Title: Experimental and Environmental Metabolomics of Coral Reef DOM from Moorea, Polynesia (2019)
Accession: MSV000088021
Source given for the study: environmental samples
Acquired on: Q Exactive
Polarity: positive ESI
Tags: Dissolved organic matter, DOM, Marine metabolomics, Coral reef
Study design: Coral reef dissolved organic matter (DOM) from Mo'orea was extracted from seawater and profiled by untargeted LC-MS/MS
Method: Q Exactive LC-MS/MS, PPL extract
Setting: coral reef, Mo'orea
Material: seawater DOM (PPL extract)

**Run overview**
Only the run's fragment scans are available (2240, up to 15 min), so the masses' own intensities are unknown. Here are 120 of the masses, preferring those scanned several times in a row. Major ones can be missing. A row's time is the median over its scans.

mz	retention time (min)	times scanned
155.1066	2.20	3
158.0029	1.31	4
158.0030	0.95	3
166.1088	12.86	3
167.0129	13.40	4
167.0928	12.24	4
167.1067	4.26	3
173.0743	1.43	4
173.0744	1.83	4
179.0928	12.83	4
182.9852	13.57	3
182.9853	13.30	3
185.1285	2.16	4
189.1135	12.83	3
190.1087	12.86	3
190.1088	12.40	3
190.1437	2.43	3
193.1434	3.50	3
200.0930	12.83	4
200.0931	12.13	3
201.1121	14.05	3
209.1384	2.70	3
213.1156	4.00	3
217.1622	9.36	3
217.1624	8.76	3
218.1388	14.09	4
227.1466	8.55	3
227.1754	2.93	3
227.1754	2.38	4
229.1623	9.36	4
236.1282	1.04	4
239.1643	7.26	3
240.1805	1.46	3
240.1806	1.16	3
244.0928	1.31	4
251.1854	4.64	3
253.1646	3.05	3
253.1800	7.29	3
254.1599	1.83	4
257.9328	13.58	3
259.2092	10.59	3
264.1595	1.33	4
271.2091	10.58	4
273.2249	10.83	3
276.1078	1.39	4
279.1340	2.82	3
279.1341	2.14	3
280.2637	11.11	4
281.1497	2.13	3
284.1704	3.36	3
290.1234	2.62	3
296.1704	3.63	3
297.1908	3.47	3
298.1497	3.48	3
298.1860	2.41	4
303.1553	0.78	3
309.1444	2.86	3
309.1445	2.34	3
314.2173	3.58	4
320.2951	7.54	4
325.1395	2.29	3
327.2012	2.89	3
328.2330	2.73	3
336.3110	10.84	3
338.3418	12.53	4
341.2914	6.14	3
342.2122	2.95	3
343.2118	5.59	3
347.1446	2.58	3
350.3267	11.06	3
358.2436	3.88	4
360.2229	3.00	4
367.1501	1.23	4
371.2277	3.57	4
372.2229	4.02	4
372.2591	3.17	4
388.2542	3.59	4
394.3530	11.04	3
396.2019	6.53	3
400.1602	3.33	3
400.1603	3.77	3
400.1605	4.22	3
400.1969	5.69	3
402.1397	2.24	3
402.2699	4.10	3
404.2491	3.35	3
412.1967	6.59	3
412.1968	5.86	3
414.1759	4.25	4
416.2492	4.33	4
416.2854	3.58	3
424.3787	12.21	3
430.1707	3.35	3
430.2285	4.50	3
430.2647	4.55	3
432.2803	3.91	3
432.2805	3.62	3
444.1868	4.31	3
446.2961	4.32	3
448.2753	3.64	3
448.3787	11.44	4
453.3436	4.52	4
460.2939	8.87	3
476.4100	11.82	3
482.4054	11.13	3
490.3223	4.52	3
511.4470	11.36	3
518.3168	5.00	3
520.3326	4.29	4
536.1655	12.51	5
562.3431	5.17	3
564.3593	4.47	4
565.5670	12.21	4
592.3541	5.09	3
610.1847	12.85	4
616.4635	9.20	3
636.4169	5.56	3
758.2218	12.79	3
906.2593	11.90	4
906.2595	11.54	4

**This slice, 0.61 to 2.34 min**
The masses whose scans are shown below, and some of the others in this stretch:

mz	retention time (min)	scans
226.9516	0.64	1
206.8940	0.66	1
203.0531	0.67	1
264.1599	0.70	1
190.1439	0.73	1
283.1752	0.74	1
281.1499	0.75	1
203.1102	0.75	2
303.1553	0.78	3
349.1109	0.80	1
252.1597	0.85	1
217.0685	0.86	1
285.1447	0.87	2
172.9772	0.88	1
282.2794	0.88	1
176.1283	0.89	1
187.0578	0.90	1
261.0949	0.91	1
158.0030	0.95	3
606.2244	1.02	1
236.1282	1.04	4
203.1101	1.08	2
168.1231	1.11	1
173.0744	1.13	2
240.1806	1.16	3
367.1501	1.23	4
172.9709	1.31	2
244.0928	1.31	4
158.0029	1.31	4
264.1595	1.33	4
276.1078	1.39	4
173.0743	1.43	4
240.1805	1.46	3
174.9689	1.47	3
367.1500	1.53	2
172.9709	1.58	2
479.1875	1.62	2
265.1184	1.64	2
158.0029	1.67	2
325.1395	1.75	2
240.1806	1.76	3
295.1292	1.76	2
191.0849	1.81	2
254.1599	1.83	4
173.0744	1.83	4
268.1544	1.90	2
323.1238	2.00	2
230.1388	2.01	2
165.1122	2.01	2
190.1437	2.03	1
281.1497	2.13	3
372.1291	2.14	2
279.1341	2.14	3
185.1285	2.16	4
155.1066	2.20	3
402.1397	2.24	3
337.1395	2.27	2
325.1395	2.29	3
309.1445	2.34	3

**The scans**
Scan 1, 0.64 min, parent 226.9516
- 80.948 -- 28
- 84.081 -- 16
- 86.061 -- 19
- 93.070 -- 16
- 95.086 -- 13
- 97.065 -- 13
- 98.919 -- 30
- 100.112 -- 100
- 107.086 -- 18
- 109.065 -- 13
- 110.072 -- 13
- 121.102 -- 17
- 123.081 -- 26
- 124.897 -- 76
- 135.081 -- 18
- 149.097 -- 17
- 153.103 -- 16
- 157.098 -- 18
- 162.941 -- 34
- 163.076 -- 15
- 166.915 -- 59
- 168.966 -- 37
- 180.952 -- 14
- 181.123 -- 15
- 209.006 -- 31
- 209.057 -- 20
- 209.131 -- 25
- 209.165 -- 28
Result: Reads as salt cluster ion. This scan alone may not settle the call. (p = 0.95)

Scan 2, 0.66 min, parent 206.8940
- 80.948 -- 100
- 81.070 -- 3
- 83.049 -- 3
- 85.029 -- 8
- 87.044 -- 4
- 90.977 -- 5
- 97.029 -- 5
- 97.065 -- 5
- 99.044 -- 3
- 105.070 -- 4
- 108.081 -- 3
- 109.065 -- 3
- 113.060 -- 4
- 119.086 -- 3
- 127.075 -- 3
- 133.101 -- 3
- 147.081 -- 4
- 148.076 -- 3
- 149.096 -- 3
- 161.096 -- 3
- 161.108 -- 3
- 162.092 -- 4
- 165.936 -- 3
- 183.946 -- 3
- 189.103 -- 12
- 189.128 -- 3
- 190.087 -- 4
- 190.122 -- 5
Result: Reads as salt cluster ion (CHO2Cl2Na4+). (p = 0.95)

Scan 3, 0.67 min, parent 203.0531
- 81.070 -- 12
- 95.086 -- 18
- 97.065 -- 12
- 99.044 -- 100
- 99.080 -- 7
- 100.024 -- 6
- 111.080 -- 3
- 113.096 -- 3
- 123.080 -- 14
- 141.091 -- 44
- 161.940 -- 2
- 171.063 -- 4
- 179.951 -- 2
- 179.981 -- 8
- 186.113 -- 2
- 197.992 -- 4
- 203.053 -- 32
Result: Best ion formula, uncertain: C6H12NaO6+. (p = 0.65).
Peak assignments:
  m/z 203.053 C6H12NaO6+ precursor
  m/z 99.044 C5H7O2+

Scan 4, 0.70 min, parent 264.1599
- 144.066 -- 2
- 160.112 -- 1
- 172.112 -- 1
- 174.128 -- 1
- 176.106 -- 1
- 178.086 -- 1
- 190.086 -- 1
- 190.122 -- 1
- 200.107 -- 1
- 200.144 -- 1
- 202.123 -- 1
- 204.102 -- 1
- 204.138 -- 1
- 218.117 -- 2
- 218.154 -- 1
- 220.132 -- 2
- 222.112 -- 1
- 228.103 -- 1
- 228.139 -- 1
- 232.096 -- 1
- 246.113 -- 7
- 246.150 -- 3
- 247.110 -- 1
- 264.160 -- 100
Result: Composition C15H22NO3+; not identified further. (p = 0.95).
Peak assignments:
  m/z 264.160 C15H22NO3+ precursor
  m/z 246.150 C15H20NO2+ loss of H2O
  m/z 228.139 C15H18NO+ loss of 2 H2O
  m/z 222.112 C12H16NO3+ loss of C3H6
  m/z 218.154 C14H20NO+ loss of CH2O2
  m/z 218.117 C13H16NO2+ loss of C2H6O
  m/z 204.138 C13H18NO+ loss of C2H4O2
  m/z 204.102 C12H14NO2+ loss of C3H8O
  m/z 202.123 C13H16NO+ loss of C2H6O2
  m/z 200.144 C14H18N+ loss of CH2O2 + H2O
  m/z 200.107 C13H14NO+
  m/z 190.122 C12H16NO+ loss of C3H6O2
  m/z 190.086 C11H12NO2+ loss of C4H10O
  m/z 178.086 C10H12NO2+ loss of C5H10O
  m/z 176.106 C11H14NO+ loss of C4H8O2
  m/z 174.128 C12H16N+ loss of C3H6O3
  m/z 172.112 C12H14N+ loss of C3H8O3
  m/z 160.112 C11H14N+
  m/z 144.066 C6H10NO3+

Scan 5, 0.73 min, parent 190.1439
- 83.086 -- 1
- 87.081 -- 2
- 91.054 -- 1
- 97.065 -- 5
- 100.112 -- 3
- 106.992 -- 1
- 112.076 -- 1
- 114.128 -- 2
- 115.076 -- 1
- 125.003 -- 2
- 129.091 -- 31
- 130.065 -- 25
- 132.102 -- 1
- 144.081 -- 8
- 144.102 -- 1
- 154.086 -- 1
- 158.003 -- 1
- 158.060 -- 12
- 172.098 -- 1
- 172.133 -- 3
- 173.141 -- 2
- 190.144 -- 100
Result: Best ion formula, uncertain: C9H20NO3+.

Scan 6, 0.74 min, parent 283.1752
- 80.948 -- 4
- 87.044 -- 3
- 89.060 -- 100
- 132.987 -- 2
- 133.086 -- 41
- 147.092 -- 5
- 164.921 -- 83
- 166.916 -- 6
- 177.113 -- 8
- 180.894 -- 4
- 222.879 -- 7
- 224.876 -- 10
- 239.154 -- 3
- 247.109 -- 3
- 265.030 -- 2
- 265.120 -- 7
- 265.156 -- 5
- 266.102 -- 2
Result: By mass alone: 133.086 C6H13O3+, 89.060 C4H9O2+. Commonly read as 133.086 (polyethylene glycol unit), 89.060 (polyethylene glycol unit), though other structures fit. Formula: undetermined. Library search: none.

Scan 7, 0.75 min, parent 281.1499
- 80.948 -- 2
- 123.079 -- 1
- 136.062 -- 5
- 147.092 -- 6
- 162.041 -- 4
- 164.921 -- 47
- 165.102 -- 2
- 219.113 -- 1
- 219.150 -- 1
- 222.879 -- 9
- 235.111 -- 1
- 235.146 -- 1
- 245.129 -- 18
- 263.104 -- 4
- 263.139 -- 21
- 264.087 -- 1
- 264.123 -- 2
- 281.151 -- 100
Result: Composition C14H21N2O4+; not identified further. This scan alone may not settle the call.

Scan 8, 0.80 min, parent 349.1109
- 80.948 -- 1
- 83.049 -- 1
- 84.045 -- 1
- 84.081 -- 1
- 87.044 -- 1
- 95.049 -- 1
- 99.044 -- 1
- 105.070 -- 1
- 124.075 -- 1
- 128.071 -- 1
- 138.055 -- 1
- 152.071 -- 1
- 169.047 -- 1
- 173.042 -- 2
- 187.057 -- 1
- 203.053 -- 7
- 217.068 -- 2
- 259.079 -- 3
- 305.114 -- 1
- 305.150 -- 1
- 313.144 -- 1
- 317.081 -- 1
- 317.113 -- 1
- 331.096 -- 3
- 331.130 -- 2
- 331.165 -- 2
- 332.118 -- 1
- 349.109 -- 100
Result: Losses from the precursor: C5H8O4 to 217.068, C6H10O4 to 203.053, C6H10O5 to 187.057, C6H12O6 to 169.047. By mass alone: 152.071 C8H10NO2+, 138.055 C7H8NO2+, 128.071 C6H10NO2+, 124.075 C7H10NO+, 105.070 C8H9+, 99.044 C5H7O2+, 95.049 C6H7O+, 87.044 C4H7O2+, 84.081 C5H10N+, 84.045 C4H6NO+, 83.049 C5H7O+. Formula: undetermined. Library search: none.

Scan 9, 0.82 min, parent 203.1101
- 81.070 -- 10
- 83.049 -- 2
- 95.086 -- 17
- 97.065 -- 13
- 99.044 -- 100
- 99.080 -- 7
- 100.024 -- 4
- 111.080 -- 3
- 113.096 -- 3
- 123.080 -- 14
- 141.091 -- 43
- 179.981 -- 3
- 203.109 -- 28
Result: Best ion formula, uncertain: C10H19O2S+. (p = 0.82).
Peak assignments:
  m/z 203.109 C10H19O2S+ precursor
  m/z 141.091 C8H13O2+ loss of C2H6S
  m/z 123.080 C8H11O+
  m/z 99.080 C6H11O+
  m/z 99.044 C5H7O2+
  m/z 97.065 C6H9O+
  m/z 95.086 C7H11+
  m/z 81.070 C6H9+

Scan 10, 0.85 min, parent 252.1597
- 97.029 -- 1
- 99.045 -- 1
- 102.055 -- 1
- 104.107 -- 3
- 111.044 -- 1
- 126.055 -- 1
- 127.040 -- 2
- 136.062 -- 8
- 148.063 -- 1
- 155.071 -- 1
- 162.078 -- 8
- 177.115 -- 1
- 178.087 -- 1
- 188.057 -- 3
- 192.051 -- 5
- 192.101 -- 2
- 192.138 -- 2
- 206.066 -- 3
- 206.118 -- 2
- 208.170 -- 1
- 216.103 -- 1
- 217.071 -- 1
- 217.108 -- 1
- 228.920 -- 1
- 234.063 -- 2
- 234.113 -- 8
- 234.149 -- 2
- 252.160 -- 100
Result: Best ion formula, uncertain: C14H22NO3+. This scan alone may not settle the call.

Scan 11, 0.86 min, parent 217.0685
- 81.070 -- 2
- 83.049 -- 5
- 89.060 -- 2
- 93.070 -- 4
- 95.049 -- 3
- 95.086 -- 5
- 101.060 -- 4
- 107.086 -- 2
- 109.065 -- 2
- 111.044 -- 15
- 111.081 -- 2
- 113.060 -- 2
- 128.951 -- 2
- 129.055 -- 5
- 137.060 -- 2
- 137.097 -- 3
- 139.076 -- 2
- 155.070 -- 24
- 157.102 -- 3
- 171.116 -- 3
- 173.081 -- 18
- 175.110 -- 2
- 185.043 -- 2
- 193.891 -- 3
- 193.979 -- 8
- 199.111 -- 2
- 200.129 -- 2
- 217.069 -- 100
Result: Best ion formula, uncertain: C7H14NaO6+. This scan alone may not settle the call.

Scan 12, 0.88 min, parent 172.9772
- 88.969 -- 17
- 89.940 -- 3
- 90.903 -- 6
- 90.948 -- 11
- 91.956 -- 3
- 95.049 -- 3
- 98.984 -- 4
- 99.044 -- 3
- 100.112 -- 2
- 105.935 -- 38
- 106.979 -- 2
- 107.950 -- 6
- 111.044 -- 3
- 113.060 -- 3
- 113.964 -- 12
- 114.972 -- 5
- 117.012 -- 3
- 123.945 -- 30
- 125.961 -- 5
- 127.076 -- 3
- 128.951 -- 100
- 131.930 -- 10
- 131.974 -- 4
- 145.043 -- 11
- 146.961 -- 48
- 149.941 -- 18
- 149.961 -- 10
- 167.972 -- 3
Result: Reads as inorganic or metal-containing ion. (p = 0.80)

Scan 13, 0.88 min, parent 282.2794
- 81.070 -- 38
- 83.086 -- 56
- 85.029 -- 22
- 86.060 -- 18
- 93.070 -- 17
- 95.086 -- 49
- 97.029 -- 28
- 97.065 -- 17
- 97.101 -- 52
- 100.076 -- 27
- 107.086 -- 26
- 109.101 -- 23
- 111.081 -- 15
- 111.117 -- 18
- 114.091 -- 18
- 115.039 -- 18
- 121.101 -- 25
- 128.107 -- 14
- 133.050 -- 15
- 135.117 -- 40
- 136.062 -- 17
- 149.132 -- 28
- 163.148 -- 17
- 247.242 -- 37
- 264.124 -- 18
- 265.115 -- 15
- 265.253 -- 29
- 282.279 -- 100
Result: A weak lead: FA 18:1 amide, C18H35NO, [M+H]+. (p = 0.61).
Peak assignments:
  m/z 282.279 C18H36NO+ precursor
  m/z 265.253 C18H33O+ loss of NH3
  m/z 247.242 C18H31+ loss of H2O + NH3
  m/z 149.132 C11H17+
  m/z 135.117 C10H15+
  m/z 128.107 C7H14NO+
  m/z 121.101 C9H13+
  m/z 114.091 C6H12NO+
  m/z 111.117 C8H15+
  m/z 111.081 C7H11O+
  m/z 109.101 C8H13+
  m/z 107.086 C8H11+
  m/z 100.076 C5H10NO+
  m/z 97.101 C7H13+
  m/z 97.065 C6H9O+
  m/z 95.086 C7H11+
  m/z 93.070 C7H9+
  m/z 86.060 C4H8NO+
  m/z 83.086 C6H11+
  m/z 81.070 C6H9+

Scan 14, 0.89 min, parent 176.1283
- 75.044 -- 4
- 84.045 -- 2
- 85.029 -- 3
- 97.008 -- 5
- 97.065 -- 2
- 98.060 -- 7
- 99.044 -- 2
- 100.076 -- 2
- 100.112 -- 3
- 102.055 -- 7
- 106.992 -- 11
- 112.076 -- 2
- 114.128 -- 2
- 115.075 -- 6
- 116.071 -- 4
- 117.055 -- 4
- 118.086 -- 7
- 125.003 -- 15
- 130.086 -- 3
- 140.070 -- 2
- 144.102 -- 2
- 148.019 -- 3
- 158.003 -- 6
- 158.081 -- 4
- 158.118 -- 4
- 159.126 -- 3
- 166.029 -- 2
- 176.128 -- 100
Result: C8H18NO3+; most likely C8H17NO3 as [M+H]+. No structure assigned. This scan alone may not settle the call. (p = 0.71).
Peak assignments:
  m/z 176.128 C8H18NO3+ precursor
  m/z 158.118 C8H16NO2+ loss of H2O
  m/z 144.102 C7H14NO2+ loss of CH4O
  m/z 130.086 C6H12NO2+ loss of C2H6O
  m/z 118.086 C5H12NO2+ loss of C3H6O
  m/z 117.055 C5H9O3+ loss of C3H9N
  m/z 116.071 C5H10NO2+ loss of C3H8O
  m/z 115.075 C6H11O2+ loss of C2H7NO
  m/z 114.128 C7H16N+ loss of CH2O3
  m/z 112.076 C6H10NO+
  m/z 102.055 C4H8NO2+ loss of C4H10O
  m/z 100.112 C6H14N+ loss of C2H4O3
  m/z 100.076 C5H10NO+ loss of C3H8O2
  m/z 99.044 C5H7O2+
  m/z 98.060 C5H8NO+
  m/z 97.065 C6H9O+
  m/z 85.029 C4H5O2+
  m/z 84.045 C4H6NO+
  m/z 75.044 C3H7O2+

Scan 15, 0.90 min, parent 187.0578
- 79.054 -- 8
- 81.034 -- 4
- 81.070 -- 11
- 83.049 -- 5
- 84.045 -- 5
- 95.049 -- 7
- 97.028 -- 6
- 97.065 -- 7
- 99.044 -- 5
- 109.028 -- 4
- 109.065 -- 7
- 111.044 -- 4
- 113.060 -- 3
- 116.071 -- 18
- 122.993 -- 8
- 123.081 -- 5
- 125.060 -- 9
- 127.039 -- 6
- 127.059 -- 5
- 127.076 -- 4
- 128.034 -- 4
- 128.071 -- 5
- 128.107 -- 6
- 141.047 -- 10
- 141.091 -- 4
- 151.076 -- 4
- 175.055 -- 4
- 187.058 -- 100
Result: By mass alone: 128.034 C5H6NO3+, 84.045 C4H6NO+. Commonly read as 84.045 (glutamate or glutamine fragment), though other structures fit. Formula: undetermined. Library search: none.

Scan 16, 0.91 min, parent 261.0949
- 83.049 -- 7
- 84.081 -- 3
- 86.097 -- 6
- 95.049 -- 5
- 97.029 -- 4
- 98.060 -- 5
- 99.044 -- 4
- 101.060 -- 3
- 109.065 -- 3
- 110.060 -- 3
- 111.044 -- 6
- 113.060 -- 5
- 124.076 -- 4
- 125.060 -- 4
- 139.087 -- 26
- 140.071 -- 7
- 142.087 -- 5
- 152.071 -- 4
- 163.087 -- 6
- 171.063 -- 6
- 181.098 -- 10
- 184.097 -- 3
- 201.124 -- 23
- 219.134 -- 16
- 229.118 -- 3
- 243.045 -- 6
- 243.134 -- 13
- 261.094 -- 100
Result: By mass alone: 142.087 C7H12NO2+, 140.071 C7H10NO2+, 139.087 C7H11N2O+, 125.060 C7H9O2+, 124.076 C7H10NO+, 111.044 C6H7O2+, 110.060 C6H8NO+, 109.065 C7H9O+, 101.060 C5H9O2+, 99.044 C5H7O2+, 98.060 C5H8NO+, 97.029 C5H5O2+, 95.049 C6H7O+, 86.097 C5H12N+, 84.081 C5H10N+, 83.049 C5H7O+. Commonly read as 86.097 (leucine or isoleucine immonium), though other structures fit. Formula: undetermined. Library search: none.

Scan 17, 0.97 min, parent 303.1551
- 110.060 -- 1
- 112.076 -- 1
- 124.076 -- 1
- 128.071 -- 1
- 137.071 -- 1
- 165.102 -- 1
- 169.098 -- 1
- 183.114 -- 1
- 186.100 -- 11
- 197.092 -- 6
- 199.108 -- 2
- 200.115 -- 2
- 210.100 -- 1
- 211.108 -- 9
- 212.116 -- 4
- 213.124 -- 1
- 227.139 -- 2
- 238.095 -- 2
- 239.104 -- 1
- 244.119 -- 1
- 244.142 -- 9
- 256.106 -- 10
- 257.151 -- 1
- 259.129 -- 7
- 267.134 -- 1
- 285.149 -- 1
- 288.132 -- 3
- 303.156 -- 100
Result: C13H23N2O6+; most likely C13H22N2O6 as [M+H]+. No structure assigned. This scan alone may not settle the call. (p = 0.71).
Peak assignments:
  m/z 303.156 C13H23N2O6+ precursor
  m/z 288.132 C12H20N2O6+•
  m/z 267.134 C13H19N2O4+ loss of 2 H2O
  m/z 259.129 C11H19N2O5+ loss of C2H4O
  m/z 257.151 C12H21N2O4+ loss of CH2O2
  m/z 256.106 C11H16N2O5+•
  m/z 244.119 C11H18NO5+ loss of C2H5NO
  m/z 239.104 C11H15N2O4+
  m/z 238.095 C11H14N2O4+•
  m/z 227.139 C11H19N2O3+ loss of C2H4O3
  m/z 213.124 C10H17N2O3+ loss of C3H6O3
  m/z 212.116 C10H16N2O3+•
  m/z 211.108 C10H15N2O3+ loss of C3H8O3
  m/z 210.100 C10H14N2O3+•
  m/z 199.108 C9H15N2O3+
  m/z 197.092 C9H13N2O3+
  m/z 169.098 C8H13N2O2+
  m/z 165.102 C9H13N2O+
  m/z 137.071 C7H9N2O+
  m/z 128.071 C6H10NO2+
  m/z 124.076 C7H10NO+
  m/z 112.076 C6H10NO+
  m/z 110.060 C6H8NO+

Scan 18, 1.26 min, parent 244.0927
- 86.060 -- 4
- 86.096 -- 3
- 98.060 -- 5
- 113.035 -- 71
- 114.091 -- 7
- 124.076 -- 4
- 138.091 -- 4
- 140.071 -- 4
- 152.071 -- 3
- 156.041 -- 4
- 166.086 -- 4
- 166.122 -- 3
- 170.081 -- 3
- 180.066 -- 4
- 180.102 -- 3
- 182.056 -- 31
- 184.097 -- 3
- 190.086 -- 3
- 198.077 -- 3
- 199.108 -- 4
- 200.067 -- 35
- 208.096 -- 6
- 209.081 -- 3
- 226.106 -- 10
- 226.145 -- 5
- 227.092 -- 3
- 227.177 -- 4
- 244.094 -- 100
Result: C9H14N3O5+; most likely C9H13N3O5 as [M+H]+. No structure assigned. This scan alone may not settle the call. (p = 0.71).
Peak assignments:
  m/z 244.094 C9H14N3O5+ precursor
  m/z 200.067 C7H10N3O4+ loss of C2H4O
  m/z 182.056 C7H8N3O3+ loss of C2H6O2
  m/z 170.081 C8H12NO3+ loss of CH2N2O2
  m/z 156.041 C5H6N3O3+ loss of C4H8O2
  m/z 152.071 C8H10NO2+ loss of CH4N2O3
  m/z 140.071 C7H10NO2+
  m/z 138.091 C8H12NO+
  m/z 124.076 C7H10NO+
  m/z 114.091 C6H12NO+
  m/z 113.035 C4H5N2O2+
  m/z 98.060 C5H8NO+
  m/z 86.096 C5H12N+
  m/z 86.060 C4H8NO+

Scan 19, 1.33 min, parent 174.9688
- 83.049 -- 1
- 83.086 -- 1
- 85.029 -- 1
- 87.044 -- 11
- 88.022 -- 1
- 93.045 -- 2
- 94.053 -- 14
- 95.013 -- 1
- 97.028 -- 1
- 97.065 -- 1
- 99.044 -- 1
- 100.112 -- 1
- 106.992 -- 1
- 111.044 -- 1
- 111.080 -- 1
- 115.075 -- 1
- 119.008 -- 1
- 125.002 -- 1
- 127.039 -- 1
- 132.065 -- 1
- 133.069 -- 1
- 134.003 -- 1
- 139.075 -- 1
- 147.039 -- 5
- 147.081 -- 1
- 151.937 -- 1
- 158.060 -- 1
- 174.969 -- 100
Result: By mass alone: 95.013 C5H3O2+. Formula: undetermined. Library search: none.

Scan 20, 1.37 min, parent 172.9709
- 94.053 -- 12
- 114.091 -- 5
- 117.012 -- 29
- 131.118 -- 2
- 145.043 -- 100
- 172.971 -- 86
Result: Composition C5H6BrN2+; not identified further. This scan alone may not settle the call.

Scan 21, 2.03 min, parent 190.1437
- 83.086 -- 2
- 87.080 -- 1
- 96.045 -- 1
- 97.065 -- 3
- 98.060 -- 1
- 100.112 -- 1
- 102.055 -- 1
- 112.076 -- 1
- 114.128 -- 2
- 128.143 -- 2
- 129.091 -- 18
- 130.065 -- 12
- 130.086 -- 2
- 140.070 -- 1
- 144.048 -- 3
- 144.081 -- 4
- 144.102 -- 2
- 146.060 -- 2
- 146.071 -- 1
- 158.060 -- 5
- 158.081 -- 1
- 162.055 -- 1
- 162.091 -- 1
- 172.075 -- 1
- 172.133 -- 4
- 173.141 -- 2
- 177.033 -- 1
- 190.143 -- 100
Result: Best ion formula, uncertain: C9H20NO3+. (p = 0.58).
Peak assignments:
  m/z 190.143 C9H20NO3+ precursor
  m/z 172.133 C9H18NO2+ loss of H2O
  m/z 144.102 C7H14NO2+ loss of C2H6O
  m/z 130.086 C6H12NO2+ loss of C3H8O
  m/z 129.091 C7H13O2+ loss of C2H7NO
  m/z 128.143 C8H18N+ loss of CH2O3
  m/z 114.128 C7H16N+ loss of C2H4O3
  m/z 112.076 C6H10NO+
  m/z 102.055 C4H8NO2+ loss of C5H12O
  m/z 100.112 C6H14N+ loss of C3H6O3
  m/z 98.060 C5H8NO+
  m/z 97.065 C6H9O+
  m/z 96.045 C5H6NO+
  m/z 87.080 C5H11O+
  m/z 83.086 C6H11+

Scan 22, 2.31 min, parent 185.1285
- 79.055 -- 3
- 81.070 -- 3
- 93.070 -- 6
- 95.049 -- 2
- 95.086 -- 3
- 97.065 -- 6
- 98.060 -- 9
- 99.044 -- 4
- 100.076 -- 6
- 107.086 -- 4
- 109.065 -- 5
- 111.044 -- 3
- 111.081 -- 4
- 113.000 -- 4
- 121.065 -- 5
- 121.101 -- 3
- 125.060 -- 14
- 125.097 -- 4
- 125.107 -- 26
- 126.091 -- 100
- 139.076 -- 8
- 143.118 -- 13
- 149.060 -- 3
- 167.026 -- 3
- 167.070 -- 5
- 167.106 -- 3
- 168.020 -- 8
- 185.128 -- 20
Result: C9H17N2O2+; most likely C9H16N2O2 as [M+H]+. No structure assigned. (p = 0.77).
Structure candidates for C9H16N2O2 [M+H]+, most likely first:
  0.41 N-[3-(2-oxopyrrolidin-1-yl)propyl]acetamide, CC(=O)NCCCN1CCCC1=O
  0.59 none of these
Peak assignments:
  m/z 185.128 C9H17N2O2+ precursor
  m/z 143.118 C7H15N2O+ loss of C2H2O
  m/z 139.076 C8H11O2+ loss of CH6N2
  m/z 126.091 C7H12NO+ loss of C2H5NO
  m/z 125.107 C7H13N2+ loss of C2H4O2
  m/z 125.060 C7H9O2+ loss of C2H8N2
  m/z 121.065 C8H9O+
  m/z 111.081 C7H11O+ loss of C2H6N2O
  m/z 109.065 C7H9O+ loss of C2H8N2O
  m/z 107.086 C8H11+ loss of CH6N2O2
  m/z 100.076 C5H10NO+ loss of C4H7NO
  m/z 99.044 C5H7O2+ loss of C4H10N2
  m/z 98.060 C5H8NO+ loss of C4H9NO
  m/z 97.065 C6H9O+ loss of C3H8N2O
  m/z 93.070 C7H9+ loss of C2H8N2O2

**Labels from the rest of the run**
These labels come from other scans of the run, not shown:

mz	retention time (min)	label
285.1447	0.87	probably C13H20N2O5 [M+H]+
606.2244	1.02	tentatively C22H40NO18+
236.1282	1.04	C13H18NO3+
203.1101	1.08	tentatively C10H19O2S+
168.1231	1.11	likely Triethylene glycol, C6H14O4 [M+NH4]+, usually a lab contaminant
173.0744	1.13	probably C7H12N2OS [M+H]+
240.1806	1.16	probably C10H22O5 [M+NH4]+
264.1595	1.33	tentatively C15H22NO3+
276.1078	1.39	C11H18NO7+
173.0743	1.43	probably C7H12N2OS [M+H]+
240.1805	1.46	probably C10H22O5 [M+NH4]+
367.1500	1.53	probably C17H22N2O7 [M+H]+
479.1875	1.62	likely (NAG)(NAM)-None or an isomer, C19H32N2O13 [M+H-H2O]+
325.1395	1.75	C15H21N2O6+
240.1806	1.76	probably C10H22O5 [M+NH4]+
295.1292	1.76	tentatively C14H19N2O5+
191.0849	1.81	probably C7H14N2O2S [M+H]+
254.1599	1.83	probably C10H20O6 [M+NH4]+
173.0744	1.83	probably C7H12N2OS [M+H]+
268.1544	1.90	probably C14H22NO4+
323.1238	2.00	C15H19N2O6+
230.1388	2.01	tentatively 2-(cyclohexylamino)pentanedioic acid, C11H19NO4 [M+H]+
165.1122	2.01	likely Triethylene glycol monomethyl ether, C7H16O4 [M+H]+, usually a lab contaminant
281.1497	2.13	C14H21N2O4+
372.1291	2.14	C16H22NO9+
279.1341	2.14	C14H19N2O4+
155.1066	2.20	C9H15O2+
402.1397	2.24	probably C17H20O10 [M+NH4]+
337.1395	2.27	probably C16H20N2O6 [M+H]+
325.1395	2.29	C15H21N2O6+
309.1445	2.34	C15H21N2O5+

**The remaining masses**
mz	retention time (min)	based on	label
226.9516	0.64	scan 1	probably a salt cluster ion
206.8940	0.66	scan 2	probably a salt cluster ion
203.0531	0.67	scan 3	tentatively C6H12NaO6+
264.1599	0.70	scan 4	C15H22NO3+
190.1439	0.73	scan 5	tentatively C9H20NO3+
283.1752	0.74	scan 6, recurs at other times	unassigned (perhaps background, or a peak's tail)
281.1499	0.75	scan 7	probably C14H21N2O4+
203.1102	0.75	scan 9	tentatively C10H19O2S+
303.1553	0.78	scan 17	probably C13H22N2O6 [M+H]+
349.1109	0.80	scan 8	unassigned
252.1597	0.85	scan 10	tentatively C14H22NO3+
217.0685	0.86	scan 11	tentatively C7H14NaO6+
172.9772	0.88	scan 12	probably an inorganic or metal-containing ion
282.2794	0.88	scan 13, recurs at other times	tentatively FA 18:1 amide, C18H35NO [M+H]+, usually a lab contaminant (perhaps background, or a peak's tail)
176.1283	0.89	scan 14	probably C8H17NO3 [M+H]+
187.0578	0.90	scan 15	unassigned
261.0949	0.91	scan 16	unassigned
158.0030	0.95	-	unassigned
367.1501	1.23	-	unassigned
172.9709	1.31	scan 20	probably C5H6BrN2+
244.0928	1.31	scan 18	probably C9H13N3O5 [M+H]+
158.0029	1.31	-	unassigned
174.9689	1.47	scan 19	unassigned
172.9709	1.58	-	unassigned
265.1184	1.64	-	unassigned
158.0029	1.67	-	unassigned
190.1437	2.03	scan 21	tentatively C9H20NO3+
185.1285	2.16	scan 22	probably C9H16N2O2 [M+H]+